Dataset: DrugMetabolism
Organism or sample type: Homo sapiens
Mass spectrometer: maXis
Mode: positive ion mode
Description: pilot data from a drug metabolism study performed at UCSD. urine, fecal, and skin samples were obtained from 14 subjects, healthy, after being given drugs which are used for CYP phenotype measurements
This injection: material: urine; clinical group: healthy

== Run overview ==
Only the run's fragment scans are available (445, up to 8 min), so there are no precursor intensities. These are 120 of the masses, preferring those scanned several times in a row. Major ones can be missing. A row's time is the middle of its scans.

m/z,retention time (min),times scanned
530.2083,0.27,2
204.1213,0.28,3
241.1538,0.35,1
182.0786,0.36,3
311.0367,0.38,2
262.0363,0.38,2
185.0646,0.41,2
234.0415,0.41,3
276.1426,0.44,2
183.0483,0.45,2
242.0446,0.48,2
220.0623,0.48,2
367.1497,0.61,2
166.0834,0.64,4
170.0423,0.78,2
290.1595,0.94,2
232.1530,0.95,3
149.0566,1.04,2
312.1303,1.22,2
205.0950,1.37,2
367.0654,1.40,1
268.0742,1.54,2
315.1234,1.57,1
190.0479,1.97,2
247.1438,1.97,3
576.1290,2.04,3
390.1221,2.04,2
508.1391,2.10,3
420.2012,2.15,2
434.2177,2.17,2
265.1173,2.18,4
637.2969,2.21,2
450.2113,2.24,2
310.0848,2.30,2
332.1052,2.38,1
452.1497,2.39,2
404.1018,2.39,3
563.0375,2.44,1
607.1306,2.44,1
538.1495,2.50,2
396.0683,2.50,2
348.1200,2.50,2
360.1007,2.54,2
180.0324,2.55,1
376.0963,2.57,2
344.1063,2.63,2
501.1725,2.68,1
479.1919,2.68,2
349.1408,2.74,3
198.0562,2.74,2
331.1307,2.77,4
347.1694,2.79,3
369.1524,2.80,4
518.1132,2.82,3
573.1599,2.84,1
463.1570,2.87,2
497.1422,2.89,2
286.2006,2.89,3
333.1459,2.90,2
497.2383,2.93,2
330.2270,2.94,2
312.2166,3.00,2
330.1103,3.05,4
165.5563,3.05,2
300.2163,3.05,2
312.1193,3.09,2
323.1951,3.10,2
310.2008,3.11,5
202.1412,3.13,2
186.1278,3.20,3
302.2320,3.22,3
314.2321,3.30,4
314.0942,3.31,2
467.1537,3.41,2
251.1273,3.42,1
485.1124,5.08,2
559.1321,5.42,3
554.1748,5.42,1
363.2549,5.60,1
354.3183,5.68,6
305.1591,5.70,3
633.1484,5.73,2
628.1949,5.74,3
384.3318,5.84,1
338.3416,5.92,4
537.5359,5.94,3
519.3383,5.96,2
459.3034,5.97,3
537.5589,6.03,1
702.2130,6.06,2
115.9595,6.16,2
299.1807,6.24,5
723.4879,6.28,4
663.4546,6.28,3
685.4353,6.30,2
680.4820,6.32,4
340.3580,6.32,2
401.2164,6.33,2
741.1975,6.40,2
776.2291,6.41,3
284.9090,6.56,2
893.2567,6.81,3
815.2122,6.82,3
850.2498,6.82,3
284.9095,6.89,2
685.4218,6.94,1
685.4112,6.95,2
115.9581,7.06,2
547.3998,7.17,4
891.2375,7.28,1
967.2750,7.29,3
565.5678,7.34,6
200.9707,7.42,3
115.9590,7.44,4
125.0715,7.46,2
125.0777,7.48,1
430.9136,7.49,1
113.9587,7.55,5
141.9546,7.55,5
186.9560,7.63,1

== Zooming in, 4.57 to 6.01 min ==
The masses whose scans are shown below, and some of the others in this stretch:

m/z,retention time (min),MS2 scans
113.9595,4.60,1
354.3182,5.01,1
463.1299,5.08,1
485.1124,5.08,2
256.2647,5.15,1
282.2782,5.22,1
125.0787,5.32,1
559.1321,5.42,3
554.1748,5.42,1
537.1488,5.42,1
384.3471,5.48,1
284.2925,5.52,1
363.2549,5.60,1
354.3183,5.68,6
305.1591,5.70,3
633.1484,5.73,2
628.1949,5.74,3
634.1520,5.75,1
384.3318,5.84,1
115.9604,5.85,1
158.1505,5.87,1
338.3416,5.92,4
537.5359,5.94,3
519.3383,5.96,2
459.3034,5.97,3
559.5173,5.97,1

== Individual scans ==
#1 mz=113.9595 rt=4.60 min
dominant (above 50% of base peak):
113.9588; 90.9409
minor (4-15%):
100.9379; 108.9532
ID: Reads as inorganic or metal-containing ion.

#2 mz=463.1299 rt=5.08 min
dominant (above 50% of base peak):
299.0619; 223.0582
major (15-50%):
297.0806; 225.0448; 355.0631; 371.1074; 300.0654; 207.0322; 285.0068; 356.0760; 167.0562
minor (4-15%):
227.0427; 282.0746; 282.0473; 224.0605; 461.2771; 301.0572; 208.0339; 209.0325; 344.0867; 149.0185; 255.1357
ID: Reads as siloxane background ion.

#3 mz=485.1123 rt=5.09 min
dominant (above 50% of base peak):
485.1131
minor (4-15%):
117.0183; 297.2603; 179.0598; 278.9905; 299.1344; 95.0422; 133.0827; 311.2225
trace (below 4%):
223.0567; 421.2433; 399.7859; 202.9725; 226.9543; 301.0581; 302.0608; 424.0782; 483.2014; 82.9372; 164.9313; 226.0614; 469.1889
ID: Best ion formula, uncertain: C23H21F3N2NaO3S+. This ion alone may not settle the call.
Peak formulas, by exact mass: 95.0422 C2H5F2N2+; 133.0827 C7H11F2+; 424.0782 C21H17F2NNaO3S+; 485.1131 precursor

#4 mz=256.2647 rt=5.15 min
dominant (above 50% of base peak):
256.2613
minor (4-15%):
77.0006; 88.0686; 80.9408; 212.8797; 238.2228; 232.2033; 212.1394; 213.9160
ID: Best ion formula, uncertain: C16H34NO+. This scan alone may not settle the call.

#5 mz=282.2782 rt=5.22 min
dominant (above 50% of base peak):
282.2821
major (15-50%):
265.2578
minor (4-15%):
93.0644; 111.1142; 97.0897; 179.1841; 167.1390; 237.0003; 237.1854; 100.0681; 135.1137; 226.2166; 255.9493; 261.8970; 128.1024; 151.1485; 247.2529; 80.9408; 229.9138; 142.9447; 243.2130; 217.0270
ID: Neutral losses: C4H8 to 226.2166. Fragments with one fitting formula: 151.1485 C11H19+.

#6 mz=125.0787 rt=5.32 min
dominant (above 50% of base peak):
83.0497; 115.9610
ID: Reads as inorganic or metal-containing ion. This scan alone may not settle the call.

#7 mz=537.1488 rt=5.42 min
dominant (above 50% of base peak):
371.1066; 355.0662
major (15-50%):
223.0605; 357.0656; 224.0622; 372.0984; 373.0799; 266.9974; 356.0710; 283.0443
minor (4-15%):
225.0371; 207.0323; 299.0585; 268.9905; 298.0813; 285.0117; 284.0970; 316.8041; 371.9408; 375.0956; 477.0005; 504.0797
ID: Reads as siloxane background ion.

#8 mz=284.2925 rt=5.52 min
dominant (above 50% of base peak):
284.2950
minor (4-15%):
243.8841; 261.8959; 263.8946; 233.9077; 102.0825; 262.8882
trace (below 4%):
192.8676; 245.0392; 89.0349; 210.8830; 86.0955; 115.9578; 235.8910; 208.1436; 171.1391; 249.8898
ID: Best ion formula, uncertain: C18H38NO+. This scan alone may not settle the call.

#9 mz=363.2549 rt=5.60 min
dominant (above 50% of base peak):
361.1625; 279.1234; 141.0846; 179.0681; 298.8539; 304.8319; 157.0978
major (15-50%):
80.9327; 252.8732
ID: Composition C22H35O4+; not identified further. This scan alone may not settle the call. Some main peaks are unassigned, so the spectrum may be mixed.

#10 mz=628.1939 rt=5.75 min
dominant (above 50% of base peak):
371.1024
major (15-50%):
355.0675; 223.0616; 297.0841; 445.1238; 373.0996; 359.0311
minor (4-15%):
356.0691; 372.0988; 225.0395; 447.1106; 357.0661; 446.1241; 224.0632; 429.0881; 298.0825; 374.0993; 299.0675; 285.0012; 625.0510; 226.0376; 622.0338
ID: Reads as siloxane background ion.

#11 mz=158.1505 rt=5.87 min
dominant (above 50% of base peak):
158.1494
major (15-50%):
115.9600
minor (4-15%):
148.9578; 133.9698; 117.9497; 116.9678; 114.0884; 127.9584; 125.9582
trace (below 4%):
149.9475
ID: Reads as inorganic or metal-containing ion. This scan alone may not settle the call.

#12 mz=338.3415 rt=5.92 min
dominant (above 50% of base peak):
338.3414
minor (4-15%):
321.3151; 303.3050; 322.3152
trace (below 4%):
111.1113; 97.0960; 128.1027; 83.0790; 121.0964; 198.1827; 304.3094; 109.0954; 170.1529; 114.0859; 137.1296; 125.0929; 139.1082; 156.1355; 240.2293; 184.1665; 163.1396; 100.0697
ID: Composition C22H44NO+; not identified further. This scan alone may not settle the call.

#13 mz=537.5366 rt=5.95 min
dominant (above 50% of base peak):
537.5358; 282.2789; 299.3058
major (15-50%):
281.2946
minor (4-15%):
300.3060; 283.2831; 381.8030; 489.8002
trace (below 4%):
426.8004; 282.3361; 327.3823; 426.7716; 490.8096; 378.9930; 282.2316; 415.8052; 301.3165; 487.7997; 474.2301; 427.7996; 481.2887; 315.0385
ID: Best ion formula, uncertain: C34H69N2O2+. This scan alone may not settle the call.
Ranked candidates for C34H68N2O2 [M+H]+: N-[2-(hexadecanoylamino)ethyl]hexadecanamide, CCCCCCCCCCCCCCCC(=O)NCCNC(=O)CCCCCCCCCCCCCCC 0.16; 2-hexyl-N-[2-(2-hexyldecanoylamino)ethyl]decanamide, CCCCCCCCC(CCCCCC)C(=O)NCCNC(=O)C(CCCCCC)CCCCCCCC 0.03; other 0.81
Peak formulas, by exact mass: 281.2946 C18H37N2+; 282.2789 C18H36NO+; 299.3058 C18H39N2O+; 537.5358 precursor

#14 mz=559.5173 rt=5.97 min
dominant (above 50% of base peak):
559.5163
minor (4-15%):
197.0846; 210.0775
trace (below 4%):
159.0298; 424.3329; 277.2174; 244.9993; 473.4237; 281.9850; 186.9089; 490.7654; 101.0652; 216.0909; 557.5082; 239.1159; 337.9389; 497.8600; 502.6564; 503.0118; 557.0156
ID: Composition C34H68N2NaO2+; not identified further. This ion alone may not settle the call.

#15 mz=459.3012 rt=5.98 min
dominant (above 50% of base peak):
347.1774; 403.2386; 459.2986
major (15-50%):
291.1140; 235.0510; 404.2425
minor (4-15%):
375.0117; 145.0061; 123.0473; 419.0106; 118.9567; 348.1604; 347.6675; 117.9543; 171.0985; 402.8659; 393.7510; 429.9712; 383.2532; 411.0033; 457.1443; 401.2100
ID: Best ion formula, uncertain: C28H44O3P+.
Peak formulas, by exact mass: 291.1140 C16H20O3P+; 347.1774 C20H28O3P+; 403.2386 C24H36O3P+

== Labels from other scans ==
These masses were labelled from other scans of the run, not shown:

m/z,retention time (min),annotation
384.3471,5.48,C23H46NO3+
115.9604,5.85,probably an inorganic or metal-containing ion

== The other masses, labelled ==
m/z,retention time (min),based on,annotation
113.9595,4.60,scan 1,probably an inorganic or metal-containing ion
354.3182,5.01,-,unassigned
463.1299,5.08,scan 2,probably a siloxane background ion
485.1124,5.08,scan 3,tentatively C23H21F3N2NaO3S+
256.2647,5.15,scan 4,tentatively C16H34NO+
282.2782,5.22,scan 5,unassigned
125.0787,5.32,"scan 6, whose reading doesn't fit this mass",unassigned
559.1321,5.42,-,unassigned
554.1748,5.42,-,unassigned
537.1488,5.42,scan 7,probably a siloxane background ion
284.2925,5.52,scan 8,tentatively C18H38NO+
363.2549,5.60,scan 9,probably C22H35O4+ (the spectrum may be mixed)
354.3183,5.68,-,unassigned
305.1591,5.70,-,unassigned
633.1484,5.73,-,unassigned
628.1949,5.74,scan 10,probably a siloxane background ion
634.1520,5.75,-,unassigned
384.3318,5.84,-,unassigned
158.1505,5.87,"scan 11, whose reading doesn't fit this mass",unassigned
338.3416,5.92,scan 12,probably C22H44NO+
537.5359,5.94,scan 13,tentatively C34H69N2O2+
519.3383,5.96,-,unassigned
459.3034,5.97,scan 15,tentatively C28H44O3P+
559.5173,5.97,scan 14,probably C34H68N2NaO2+